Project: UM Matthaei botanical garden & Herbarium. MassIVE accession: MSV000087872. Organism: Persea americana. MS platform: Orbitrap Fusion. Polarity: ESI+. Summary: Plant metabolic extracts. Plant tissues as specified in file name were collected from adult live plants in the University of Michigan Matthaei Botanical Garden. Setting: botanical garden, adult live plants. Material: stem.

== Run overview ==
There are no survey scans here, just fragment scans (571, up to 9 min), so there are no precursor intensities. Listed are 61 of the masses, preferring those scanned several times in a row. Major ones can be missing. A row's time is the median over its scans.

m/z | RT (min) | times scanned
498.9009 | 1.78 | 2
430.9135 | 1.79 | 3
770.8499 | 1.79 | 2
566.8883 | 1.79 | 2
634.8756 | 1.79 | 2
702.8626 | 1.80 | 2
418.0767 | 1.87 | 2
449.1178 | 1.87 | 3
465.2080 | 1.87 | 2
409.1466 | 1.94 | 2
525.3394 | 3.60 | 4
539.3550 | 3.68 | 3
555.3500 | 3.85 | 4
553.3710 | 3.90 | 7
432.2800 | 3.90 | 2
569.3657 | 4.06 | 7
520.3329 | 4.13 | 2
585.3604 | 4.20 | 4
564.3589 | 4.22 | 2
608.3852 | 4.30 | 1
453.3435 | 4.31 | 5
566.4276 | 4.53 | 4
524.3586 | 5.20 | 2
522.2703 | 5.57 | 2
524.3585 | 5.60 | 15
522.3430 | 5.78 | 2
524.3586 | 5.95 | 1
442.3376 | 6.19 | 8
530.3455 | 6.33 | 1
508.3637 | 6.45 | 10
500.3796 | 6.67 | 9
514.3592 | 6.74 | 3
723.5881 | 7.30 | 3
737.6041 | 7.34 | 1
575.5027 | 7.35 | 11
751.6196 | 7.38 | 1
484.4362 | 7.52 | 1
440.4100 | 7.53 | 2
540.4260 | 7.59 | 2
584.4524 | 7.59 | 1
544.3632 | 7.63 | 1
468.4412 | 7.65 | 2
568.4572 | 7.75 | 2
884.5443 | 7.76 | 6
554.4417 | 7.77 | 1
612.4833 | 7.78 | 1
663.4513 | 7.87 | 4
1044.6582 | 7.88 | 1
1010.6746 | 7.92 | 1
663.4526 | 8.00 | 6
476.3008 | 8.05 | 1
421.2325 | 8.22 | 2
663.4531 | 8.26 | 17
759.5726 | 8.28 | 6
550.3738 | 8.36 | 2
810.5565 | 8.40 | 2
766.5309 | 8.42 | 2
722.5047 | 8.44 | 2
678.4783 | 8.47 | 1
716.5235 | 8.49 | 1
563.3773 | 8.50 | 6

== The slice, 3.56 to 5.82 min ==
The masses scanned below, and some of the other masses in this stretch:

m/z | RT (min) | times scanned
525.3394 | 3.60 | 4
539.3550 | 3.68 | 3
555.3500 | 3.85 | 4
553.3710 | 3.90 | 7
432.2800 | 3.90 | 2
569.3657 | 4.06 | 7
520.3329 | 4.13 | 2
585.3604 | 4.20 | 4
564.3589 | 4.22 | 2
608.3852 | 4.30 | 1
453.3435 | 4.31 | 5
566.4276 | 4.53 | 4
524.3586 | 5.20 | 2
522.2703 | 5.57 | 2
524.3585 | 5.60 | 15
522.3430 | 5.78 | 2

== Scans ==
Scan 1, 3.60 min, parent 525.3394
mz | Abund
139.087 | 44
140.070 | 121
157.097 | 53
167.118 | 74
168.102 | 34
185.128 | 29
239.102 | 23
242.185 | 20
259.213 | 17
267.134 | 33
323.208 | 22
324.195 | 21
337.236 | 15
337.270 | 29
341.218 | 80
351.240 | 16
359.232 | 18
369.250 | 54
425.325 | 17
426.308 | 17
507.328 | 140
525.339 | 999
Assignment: Precursor loses H2O to 507.328. Small ions: 157.097 C7H13N2O2+. Candidate ion formulas, none certain: C25H45N6O6+, score 0.45. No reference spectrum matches.

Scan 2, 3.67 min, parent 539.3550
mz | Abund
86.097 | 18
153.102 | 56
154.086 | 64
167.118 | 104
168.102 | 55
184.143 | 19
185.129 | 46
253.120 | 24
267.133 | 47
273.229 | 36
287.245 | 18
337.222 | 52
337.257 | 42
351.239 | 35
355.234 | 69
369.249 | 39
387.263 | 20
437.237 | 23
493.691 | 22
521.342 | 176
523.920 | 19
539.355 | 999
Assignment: Small ions: 86.097 C5H12N+. Candidate ion formulas, none certain: C25H51N2O10+, score 0.50. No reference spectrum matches.

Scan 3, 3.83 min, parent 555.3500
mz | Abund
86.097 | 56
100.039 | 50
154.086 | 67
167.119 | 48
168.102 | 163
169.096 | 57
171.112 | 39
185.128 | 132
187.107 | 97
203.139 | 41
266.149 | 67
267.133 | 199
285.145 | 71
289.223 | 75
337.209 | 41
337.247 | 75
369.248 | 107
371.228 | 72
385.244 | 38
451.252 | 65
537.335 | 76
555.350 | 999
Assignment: C26H47N6O7+; most likely C26H46N6O7 as [M+H]+. No structure assigned.
Fragment ions: 555.350 precursor | 385.244 C18H33N4O5+ | 371.228 C17H31N4O5+ | 337.209 C13H29N4O6+ | 289.223 C13H29N4O3+ | 267.133 C13H19N2O4+ | 266.149 C13H20N3O3+ | 203.139 C9H19N2O3+ | 187.107 C8H15N2O3+ | 185.128 C9H17N2O2+ | 171.112 C8H15N2O2+ | 169.096 C8H13N2O2+ | 168.102 C9H14NO2+ | 154.086 C8H12NO2+ | 100.039 C4H6NO2+ | 86.097 C5H12N+

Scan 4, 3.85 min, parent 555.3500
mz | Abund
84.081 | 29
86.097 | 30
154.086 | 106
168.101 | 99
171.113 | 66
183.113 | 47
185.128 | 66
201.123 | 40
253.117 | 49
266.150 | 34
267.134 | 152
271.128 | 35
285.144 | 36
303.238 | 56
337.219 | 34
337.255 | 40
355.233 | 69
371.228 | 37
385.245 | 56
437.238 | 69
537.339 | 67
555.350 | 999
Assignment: C26H47N6O7+; most likely C26H46N6O7 as [M+H]+. No structure assigned.
Candidates for C26H46N6O7 [M+H]+, with the chance of each: O=C1CCC(=O)NCCCCNC(=O)CCC(=O)NCCCCCN(O)C(=O)CCC(=O)NCCCCCN1 (in silico), p=0.15 | other, p=0.85
Fragment ions: 555.350 precursor | 537.339 C26H45N6O6+ | 437.238 C21H33N4O6+ | 385.245 C18H33N4O5+ | 371.228 C17H31N4O5+ | 355.233 C17H31N4O4+ | 337.255 C13H33N6O4+ | 337.219 C12H29N6O5+ | 303.238 C14H31N4O3+ | 285.144 C13H21N2O5+ | 271.128 C12H19N2O5+ | 267.134 C13H19N2O4+ | 266.150 C13H20N3O3+ | 201.123 C9H17N2O3+ | 185.128 C9H17N2O2+ | 183.113 C9H15N2O2+ | 171.113 C8H15N2O2+ | 168.101 C9H14NO2+ | 154.086 C8H12NO2+ | 86.097 C5H12N+ | 84.081 C5H10N+

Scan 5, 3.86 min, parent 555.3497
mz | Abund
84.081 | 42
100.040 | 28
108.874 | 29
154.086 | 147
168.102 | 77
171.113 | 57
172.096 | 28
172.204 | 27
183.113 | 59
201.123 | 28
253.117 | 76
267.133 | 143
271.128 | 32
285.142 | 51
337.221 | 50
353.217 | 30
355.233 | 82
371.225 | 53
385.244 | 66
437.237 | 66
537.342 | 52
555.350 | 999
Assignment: C26H47N6O7+; most likely C26H46N6O7 as [M+H]+. No structure assigned.
Candidates for C26H46N6O7 [M+H]+, with the chance of each: O=C1CCC(=O)NCCCCNC(=O)CCC(=O)NCCCCCN(O)C(=O)CCC(=O)NCCCCCN1 (in silico), p=0.15 | other, p=0.85
Fragment ions: 555.350 precursor | 537.342 C26H45N6O6+ | 385.244 C18H33N4O5+ | 371.225 C12H31N6O7+ | 355.233 C17H31N4O4+ | 285.142 C8H21N4O7+ | 267.133 C13H19N2O4+ | 183.113 C9H15N2O2+ | 172.096 C8H14NO3+ | 171.113 C8H15N2O2+ | 168.102 C9H14NO2+ | 154.086 C8H12NO2+ | 100.040 C4H6NO2+ | 84.081 C5H10N+

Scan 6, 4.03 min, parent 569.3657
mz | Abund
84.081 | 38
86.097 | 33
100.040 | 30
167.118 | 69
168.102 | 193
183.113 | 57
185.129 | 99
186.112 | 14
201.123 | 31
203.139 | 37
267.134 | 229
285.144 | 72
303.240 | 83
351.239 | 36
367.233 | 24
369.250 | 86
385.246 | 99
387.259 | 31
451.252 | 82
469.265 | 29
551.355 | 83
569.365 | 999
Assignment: C27H49N6O7+; most likely C27H48N6O7 as [M+H]+. No structure assigned.
Fragment ions: 569.365 precursor | 551.355 C27H47N6O6+ | 469.265 C22H37N4O7+ | 387.259 C18H35N4O5+ | 385.246 C18H33N4O5+ | 369.250 C18H33N4O4+ | 367.233 C18H31N4O4+ | 303.240 C14H31N4O3+ | 285.144 C13H21N2O5+ | 267.134 C13H19N2O4+ | 203.139 C9H19N2O3+ | 201.123 C9H17N2O3+ | 186.112 C9H16NO3+ | 185.129 C9H17N2O2+ | 183.113 C9H15N2O2+ | 168.102 C9H14NO2+ | 167.118 C9H15N2O+ | 100.040 C4H6NO2+ | 86.097 C5H12N+ | 84.081 C5H10N+

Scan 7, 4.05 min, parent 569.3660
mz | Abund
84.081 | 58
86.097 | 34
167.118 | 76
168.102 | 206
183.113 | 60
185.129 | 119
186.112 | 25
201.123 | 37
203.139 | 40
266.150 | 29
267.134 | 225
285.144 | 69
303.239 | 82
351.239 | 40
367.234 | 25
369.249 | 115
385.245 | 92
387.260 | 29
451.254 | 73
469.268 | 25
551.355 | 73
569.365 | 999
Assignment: C27H49N6O7+; most likely C27H48N6O7 as [M+H]+. No structure assigned.
Fragment ions: 569.365 precursor | 551.355 C27H47N6O6+ | 469.268 C22H37N4O7+ | 451.254 C22H35N4O6+ | 387.260 C18H35N4O5+ | 385.245 C18H33N4O5+ | 369.249 C18H33N4O4+ | 367.234 C18H31N4O4+ | 303.239 C14H31N4O3+ | 285.144 C13H21N2O5+ | 267.134 C13H19N2O4+ | 266.150 C13H20N3O3+ | 203.139 C9H19N2O3+ | 201.123 C9H17N2O3+ | 186.112 C9H16NO3+ | 185.129 C9H17N2O2+ | 183.113 C9H15N2O2+ | 168.102 C9H14NO2+ | 167.118 C9H15N2O+ | 86.097 C5H12N+ | 84.081 C5H10N+

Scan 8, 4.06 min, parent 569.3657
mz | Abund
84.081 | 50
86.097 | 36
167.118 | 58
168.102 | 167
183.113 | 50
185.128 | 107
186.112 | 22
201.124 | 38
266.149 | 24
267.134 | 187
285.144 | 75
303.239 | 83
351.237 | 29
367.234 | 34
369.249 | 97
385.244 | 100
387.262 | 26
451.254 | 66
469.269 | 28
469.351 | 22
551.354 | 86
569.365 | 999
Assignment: C27H49N6O7+; most likely C27H48N6O7 as [M+H]+. No structure assigned.
Fragment ions: 569.365 precursor | 551.354 C27H47N6O6+ | 469.351 C23H45N6O4+ | 451.254 C22H35N4O6+ | 385.244 C18H33N4O5+ | 369.249 C18H33N4O4+ | 367.234 C18H31N4O4+ | 303.239 C14H31N4O3+ | 285.144 C13H21N2O5+ | 267.134 C13H19N2O4+ | 201.124 C9H17N2O3+ | 186.112 C9H16NO3+ | 185.128 C9H17N2O2+ | 183.113 C9H15N2O2+ | 168.102 C9H14NO2+ | 167.118 C9H15N2O+ | 86.097 C5H12N+ | 84.081 C5H10N+

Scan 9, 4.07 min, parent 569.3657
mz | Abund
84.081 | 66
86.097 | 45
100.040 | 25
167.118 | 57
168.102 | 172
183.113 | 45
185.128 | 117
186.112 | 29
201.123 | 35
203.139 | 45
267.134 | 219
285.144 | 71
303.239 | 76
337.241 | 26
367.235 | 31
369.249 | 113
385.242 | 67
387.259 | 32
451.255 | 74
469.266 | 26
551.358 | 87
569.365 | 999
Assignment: C27H49N6O7+; most likely C27H48N6O7 as [M+H]+. No structure assigned.
Fragment ions: 569.365 precursor | 551.358 C27H47N6O6+ | 469.266 C22H37N4O7+ | 451.255 C22H35N4O6+ | 387.259 C18H35N4O5+ | 385.242 C13H33N6O7+ | 369.249 C18H33N4O4+ | 367.235 C18H31N4O4+ | 303.239 C14H31N4O3+ | 285.144 C13H21N2O5+ | 267.134 C13H19N2O4+ | 203.139 C9H19N2O3+ | 201.123 C9H17N2O3+ | 186.112 C9H16NO3+ | 185.128 C9H17N2O2+ | 183.113 C9H15N2O2+ | 168.102 C9H14NO2+ | 167.118 C9H15N2O+ | 100.040 C4H6NO2+ | 86.097 C5H12N+ | 84.081 C5H10N+

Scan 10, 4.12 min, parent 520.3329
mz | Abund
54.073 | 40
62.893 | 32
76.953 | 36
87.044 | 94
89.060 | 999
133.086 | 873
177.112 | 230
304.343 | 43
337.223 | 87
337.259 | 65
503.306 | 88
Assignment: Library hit: undecaethylene glycol; C22H46O12; [M+NH4]+; OCCOCCOCCOCCOCCOCCOCCOCCOCCOCCOCCO.
Fragment ions: 503.306 C22H47O12+ | 177.112 C8H17O4+ (piece *CCOCCOCCOCCO) | 133.086 C6H13O3+ (piece *CCOCCOCCO) | 89.060 C4H9O2+ (piece *CCOCCO) | 87.044 C4H7O2+

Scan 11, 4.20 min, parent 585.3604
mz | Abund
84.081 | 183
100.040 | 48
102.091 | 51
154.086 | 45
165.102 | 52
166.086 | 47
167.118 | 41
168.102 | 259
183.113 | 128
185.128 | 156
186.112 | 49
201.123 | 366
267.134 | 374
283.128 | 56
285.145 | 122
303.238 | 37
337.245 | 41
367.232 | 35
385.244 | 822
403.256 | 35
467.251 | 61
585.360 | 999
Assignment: dehydroxynocardamine, C27H48N6O8, [M+H]+, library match (level 2). SMILES O=C1CCC(=O)NCCCCCN(O)C(=O)CCC(=O)NCCCCCN(O)C(=O)CCC(=O)NCCCCCN1. Belongs to Macrolactams.
Fragment ions: 585.360 precursor | 467.251 C22H35N4O7+ | 403.256 C18H35N4O6+ | 385.244 C18H33N4O5+ | 303.238 C14H31N4O3+ | 283.128 C13H19N2O5+ | 267.134 C13H19N2O4+ | 201.123 C9H17N2O3+ | 186.112 C9H16NO3+ | 185.128 C9H17N2O2+ | 183.113 C9H15N2O2+ | 168.102 C9H14NO2+ | 167.118 C9H15N2O+ | 166.086 C9H12NO2+ | 165.102 C9H13N2O+ | 154.086 C8H12NO2+ | 102.091 C5H12NO+ | 100.040 C4H6NO2+ | 84.081 C5H10N+

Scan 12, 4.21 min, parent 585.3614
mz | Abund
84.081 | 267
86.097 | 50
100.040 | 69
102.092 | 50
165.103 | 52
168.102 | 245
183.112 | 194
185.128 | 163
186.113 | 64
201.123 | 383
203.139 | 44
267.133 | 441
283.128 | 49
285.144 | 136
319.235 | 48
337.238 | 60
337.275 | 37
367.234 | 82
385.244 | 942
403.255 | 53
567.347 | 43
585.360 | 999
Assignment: [M+H]+ of dehydroxynocardamine (C27H48N6O8); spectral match. O=C1CCC(=O)NCCCCCN(O)C(=O)CCC(=O)NCCCCCN(O)C(=O)CCC(=O)NCCCCCN1.
Fragment ions: 585.360 precursor | 403.255 C18H35N4O6+ | 385.244 C18H33N4O5+ | 319.235 C14H31N4O4+ | 285.144 C13H21N2O5+ | 267.133 C13H19N2O4+ | 203.139 C9H19N2O3+ | 201.123 C9H17N2O3+ | 186.113 C9H16NO3+ | 185.128 C9H17N2O2+ | 183.112 C9H15N2O2+ | 168.102 C9H14NO2+ | 165.103 C9H13N2O+ | 102.092 C5H12NO+ | 100.040 C4H6NO2+ | 86.097 C5H12N+ | 84.081 C5H10N+

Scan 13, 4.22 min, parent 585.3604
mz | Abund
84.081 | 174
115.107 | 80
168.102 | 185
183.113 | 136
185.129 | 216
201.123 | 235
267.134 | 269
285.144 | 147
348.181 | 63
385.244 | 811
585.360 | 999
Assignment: Formula C27H48N6O8, ion [M+H]+. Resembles dehydroxynocardamine (O=C1CCC(=O)NCCCCCN(O)C(=O)CCC(=O)NCCCCCN(O)C(=O)CCC(=O)NCCCCCN1) but not peak for peak; possibly an isomer. Class: Phenylpropanoids and polyketides > Macrolactams.
Fragment ions: 585.360 precursor | 385.244 C18H33N4O5+ | 285.144 C13H21N2O5+ | 267.134 C13H19N2O4+ | 201.123 C9H17N2O3+ | 185.129 C9H17N2O2+ | 183.113 C9H15N2O2+ | 168.102 C9H14NO2+ | 84.081 C5H10N+

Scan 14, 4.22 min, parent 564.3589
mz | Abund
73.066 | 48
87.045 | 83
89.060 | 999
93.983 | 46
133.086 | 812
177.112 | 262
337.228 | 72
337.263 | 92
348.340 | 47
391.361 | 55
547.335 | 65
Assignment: [M+NH4]+ of C24H50O13. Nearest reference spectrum dodecaethylene glycol, OCCOCCOCCOCCOCCOCCOCCOCCOCCOCCOCCOCCO; the fit is partial, so an isomer is as likely.
Fragment ions: 547.335 C24H51O13+ | 177.112 C8H17O4+ | 133.086 C6H13O3+ | 89.060 C4H9O2+ | 87.045 C4H7O2+ | 73.066 C4H9O+

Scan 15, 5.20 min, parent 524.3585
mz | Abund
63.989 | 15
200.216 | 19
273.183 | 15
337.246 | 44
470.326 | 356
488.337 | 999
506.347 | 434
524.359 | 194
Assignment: C29H50NO7+; most likely C29H49NO7 as [M+H]+. No structure assigned.
Candidates for C29H49NO7 [M+H]+, with the chance of each: CC(CCCNC(CCC(=O)O)C(=O)O)C1CCC2C3C(O)CC4CC(O)CCC4(C)C3CC(O)C12C (in silico), p=0.12 | CC(=O)OCC(NCCCC(C)C1CCC2C3C(O)CC4CC(O)CCC4(C)C3CC(O)C12C)C(=O)O, p=0.03 | other, p=0.85
Fragment ions: 524.359 precursor | 506.347 C29H48NO6+ | 488.337 C29H46NO5+ | 470.326 C29H44NO4+

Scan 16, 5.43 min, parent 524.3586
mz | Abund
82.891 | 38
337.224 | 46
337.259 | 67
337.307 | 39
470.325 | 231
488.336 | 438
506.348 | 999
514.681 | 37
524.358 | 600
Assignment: C29H50NO7+; most likely C29H49NO7 as [M+H]+. No structure assigned.
Candidates for C29H49NO7 [M+H]+, with the chance of each: CC(CCCNC(CCC(=O)O)C(=O)O)C1CCC2C3C(O)CC4CC(O)CCC4(C)C3CC(O)C12C (in silico), p=0.12 | CC(=O)OCC(NCCCC(C)C1CCC2C3C(O)CC4CC(O)CCC4(C)C3CC(O)C12C)C(=O)O, p=0.03 | other, p=0.85
Fragment ions: 524.358 precursor | 506.348 C29H48NO6+ | 488.336 C29H46NO5+ | 337.259 C17H37O6+ | 337.224 C16H33O7+

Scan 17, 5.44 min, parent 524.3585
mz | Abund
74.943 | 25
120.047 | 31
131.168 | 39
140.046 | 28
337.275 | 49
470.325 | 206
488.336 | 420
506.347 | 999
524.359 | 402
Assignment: C29H50NO7+; most likely C29H49NO7 as [M+H]+. No structure assigned.
Candidates for C29H49NO7 [M+H]+, with the chance of each: CC(CCCNC(CCC(=O)O)C(=O)O)C1CCC2C3C(O)CC4CC(O)CCC4(C)C3CC(O)C12C (in silico), p=0.12 | CC(=O)OCC(NCCCC(C)C1CCC2C3C(O)CC4CC(O)CCC4(C)C3CC(O)C12C)C(=O)O, p=0.03 | other, p=0.85
Fragment ions: 524.359 precursor | 506.347 C29H48NO6+ | 488.336 C29H46NO5+ | 470.325 C29H44NO4+ | 337.275 C21H37O3+

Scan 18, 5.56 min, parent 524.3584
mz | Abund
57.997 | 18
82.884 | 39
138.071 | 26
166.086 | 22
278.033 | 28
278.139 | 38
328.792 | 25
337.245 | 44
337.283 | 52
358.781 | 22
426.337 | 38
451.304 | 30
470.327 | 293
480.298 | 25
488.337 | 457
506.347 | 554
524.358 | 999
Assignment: C29H50NO7+; most likely C29H49NO7 as [M+H]+. No structure assigned.
Candidates for C29H49NO7 [M+H]+, with the chance of each: CC(CCCNC(CCC(=O)O)C(=O)O)C1CCC2C3C(O)CC4CC(O)CCC4(C)C3CC(O)C12C (in silico), p=0.12 | CC(=O)OCC(NCCCC(C)C1CCC2C3C(O)CC4CC(O)CCC4(C)C3CC(O)C12C)C(=O)O, p=0.03 | other, p=0.85
Fragment ions: 524.358 precursor | 506.347 C29H48NO6+ | 488.337 C29H46NO5+ | 480.298 C26H42NO7+ | 470.327 C29H44NO4+ | 451.304 C26H43O6+ | 426.337 C28H44NO2+ | 278.139 C15H20NO4+

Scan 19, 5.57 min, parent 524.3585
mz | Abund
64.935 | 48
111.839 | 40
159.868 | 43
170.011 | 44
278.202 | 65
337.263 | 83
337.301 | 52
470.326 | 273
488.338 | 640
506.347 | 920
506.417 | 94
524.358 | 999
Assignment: C29H50NO7+; most likely C29H49NO7 as [M+H]+. No structure assigned.
Candidates for C29H49NO7 [M+H]+, with the chance of each: CC(CCCNC(CCC(=O)O)C(=O)O)C1CCC2C3C(O)CC4CC(O)CCC4(C)C3CC(O)C12C (in silico), p=0.12 | CC(=O)OCC(NCCCC(C)C1CCC2C3C(O)CC4CC(O)CCC4(C)C3CC(O)C12C)C(=O)O, p=0.03 | other, p=0.85
Fragment ions: 524.358 precursor | 506.347 C29H48NO6+ | 488.338 C29H46NO5+ | 470.326 C29H44NO4+

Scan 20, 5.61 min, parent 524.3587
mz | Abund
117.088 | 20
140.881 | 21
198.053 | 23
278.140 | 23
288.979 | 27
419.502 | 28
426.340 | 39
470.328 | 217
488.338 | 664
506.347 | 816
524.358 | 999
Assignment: C29H50NO7+; most likely C29H49NO7 as [M+H]+. No structure assigned.
Candidates for C29H49NO7 [M+H]+, with the chance of each: CC(CCCNC(CCC(=O)O)C(=O)O)C1CCC2C3C(O)CC4CC(O)CCC4(C)C3CC(O)C12C (in silico), p=0.12 | CC(=O)OCC(NCCCC(C)C1CCC2C3C(O)CC4CC(O)CCC4(C)C3CC(O)C12C)C(=O)O, p=0.03 | other, p=0.85
Fragment ions: 524.358 precursor | 506.347 C29H48NO6+ | 488.338 C29H46NO5+ | 470.328 C29H44NO4+

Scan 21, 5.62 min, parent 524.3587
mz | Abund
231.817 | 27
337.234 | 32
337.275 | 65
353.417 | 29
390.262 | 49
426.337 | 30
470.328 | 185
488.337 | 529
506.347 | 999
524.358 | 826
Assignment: C29H50NO7+; most likely C29H49NO7 as [M+H]+. No structure assigned.
Candidates for C29H49NO7 [M+H]+, with the chance of each: CC(CCCNC(CCC(=O)O)C(=O)O)C1CCC2C3C(O)CC4CC(O)CCC4(C)C3CC(O)C12C (in silico), p=0.12 | CC(=O)OCC(NCCCC(C)C1CCC2C3C(O)CC4CC(O)CCC4(C)C3CC(O)C12C)C(=O)O, p=0.03 | other, p=0.85
Fragment ions: 524.358 precursor | 506.347 C29H48NO6+ | 488.337 C29H46NO5+ | 470.328 C29H44NO4+ | 337.275 C21H37O3+

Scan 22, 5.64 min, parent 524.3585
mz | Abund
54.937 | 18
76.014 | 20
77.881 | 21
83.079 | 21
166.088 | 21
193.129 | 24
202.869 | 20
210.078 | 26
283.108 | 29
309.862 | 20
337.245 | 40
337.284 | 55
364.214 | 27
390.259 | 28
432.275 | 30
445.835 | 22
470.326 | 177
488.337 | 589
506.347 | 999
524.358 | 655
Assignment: C29H50NO7+; most likely C29H49NO7 as [M+H]+. No structure assigned.
Candidates for C29H49NO7 [M+H]+, with the chance of each: CC(CCCNC(CCC(=O)O)C(=O)O)C1CCC2C3C(O)CC4CC(O)CCC4(C)C3CC(O)C12C (in silico), p=0.12 | CC(=O)OCC(NCCCC(C)C1CCC2C3C(O)CC4CC(O)CCC4(C)C3CC(O)C12C)C(=O)O, p=0.03 | other, p=0.85
Fragment ions: 524.358 precursor | 506.347 C29H48NO6+ | 488.337 C29H46NO5+ | 470.326 C29H44NO4+

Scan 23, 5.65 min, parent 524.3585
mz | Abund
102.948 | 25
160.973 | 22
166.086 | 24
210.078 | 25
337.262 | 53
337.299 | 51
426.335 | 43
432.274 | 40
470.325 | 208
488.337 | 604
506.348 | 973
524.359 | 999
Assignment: C29H50NO7+; most likely C29H49NO7 as [M+H]+. No structure assigned.
Candidates for C29H49NO7 [M+H]+, with the chance of each: CC(CCCNC(CCC(=O)O)C(=O)O)C1CCC2C3C(O)CC4CC(O)CCC4(C)C3CC(O)C12C (in silico), p=0.12 | CC(=O)OCC(NCCCC(C)C1CCC2C3C(O)CC4CC(O)CCC4(C)C3CC(O)C12C)C(=O)O, p=0.03 | other, p=0.85
Fragment ions: 524.359 precursor | 506.348 C29H48NO6+ | 488.337 C29H46NO5+ | 470.325 C29H44NO4+

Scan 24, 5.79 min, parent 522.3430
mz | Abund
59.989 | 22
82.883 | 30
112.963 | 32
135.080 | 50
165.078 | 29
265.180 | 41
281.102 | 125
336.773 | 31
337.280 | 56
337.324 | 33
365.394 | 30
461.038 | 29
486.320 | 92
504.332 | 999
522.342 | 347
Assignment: Best ion formula, uncertain: C29H48NO7+. Another ion of the same compound would help confirm this.
Fragment ions: 522.342 precursor | 504.332 C29H46NO6+ | 486.320 C29H44NO5+ | 281.102 C14H17O6+ | 265.180 C16H25O3+ | 135.080 C9H11O+

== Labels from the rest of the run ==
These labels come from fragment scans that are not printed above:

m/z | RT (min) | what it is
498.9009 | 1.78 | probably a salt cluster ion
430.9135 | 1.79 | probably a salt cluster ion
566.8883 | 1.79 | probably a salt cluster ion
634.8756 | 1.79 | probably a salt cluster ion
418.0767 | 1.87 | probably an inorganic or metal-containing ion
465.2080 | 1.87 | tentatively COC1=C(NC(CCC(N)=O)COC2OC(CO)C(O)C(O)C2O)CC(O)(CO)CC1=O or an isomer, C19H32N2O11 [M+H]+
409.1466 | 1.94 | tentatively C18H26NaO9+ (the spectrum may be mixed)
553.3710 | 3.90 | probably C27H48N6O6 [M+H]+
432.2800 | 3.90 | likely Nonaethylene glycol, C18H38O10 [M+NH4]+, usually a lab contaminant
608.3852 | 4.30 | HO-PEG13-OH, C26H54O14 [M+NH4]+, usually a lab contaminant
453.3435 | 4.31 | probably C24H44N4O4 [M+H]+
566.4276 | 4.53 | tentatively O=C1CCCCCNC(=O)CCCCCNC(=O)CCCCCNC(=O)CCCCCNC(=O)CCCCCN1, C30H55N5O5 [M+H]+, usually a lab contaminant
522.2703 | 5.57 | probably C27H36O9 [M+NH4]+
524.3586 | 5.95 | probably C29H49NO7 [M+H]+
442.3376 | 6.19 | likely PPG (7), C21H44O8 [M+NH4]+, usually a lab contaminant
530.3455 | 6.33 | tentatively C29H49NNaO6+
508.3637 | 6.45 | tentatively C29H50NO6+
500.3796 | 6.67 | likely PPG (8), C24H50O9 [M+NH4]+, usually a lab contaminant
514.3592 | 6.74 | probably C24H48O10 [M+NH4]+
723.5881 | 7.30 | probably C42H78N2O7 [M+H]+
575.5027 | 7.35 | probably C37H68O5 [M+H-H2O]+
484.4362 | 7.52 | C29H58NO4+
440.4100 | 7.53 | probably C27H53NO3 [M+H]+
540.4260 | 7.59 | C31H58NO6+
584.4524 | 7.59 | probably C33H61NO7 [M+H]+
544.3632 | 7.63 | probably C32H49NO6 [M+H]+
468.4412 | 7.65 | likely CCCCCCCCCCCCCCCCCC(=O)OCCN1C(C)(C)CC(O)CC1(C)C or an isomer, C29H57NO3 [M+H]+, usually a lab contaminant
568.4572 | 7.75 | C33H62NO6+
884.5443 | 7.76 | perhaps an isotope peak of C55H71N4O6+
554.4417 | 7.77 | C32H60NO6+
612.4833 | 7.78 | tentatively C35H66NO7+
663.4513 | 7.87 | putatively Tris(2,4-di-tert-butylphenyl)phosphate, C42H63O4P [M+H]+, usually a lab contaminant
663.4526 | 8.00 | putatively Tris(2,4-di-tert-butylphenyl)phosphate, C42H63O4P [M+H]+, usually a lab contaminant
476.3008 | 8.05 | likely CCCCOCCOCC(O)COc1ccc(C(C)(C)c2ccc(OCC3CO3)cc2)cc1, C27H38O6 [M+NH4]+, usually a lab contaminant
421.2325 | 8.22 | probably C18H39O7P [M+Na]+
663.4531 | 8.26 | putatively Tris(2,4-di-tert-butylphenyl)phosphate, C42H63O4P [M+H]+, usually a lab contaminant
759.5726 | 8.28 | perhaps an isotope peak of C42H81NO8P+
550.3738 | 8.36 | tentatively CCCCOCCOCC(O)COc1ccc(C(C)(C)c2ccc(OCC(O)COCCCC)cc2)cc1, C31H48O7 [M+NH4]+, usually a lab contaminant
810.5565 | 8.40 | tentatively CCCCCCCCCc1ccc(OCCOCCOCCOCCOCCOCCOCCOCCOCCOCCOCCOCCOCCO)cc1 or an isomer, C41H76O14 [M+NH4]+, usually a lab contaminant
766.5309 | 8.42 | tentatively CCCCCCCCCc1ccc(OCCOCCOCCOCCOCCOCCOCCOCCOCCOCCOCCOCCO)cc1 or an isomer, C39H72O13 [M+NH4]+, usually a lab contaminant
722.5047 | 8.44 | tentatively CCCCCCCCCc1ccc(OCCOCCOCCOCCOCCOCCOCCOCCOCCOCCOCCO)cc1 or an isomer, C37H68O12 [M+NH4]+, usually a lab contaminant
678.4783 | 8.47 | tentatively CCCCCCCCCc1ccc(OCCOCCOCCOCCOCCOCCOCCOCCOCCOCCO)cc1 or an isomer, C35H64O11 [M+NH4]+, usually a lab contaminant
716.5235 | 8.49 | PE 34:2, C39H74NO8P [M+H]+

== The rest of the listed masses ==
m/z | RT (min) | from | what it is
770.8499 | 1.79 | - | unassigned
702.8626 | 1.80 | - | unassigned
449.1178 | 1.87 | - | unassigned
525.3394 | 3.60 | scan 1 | unassigned
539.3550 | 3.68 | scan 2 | unassigned
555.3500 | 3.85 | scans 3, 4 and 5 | probably C26H46N6O7 [M+H]+
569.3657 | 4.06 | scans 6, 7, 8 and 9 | probably C27H48N6O7 [M+H]+
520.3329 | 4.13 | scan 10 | putatively undecaethylene glycol, C22H46O12 [M+NH4]+, usually a lab contaminant
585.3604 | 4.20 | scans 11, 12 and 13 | putatively dehydroxynocardamine, C27H48N6O8 [M+H]+
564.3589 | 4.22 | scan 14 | tentatively dodecaethylene glycol or an isomer, C24H50O13 [M+NH4]+, usually a lab contaminant
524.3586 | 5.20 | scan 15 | probably C29H49NO7 [M+H]+
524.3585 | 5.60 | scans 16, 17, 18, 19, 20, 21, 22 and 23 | probably C29H49NO7 [M+H]+
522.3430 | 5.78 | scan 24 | tentatively C29H48NO7+
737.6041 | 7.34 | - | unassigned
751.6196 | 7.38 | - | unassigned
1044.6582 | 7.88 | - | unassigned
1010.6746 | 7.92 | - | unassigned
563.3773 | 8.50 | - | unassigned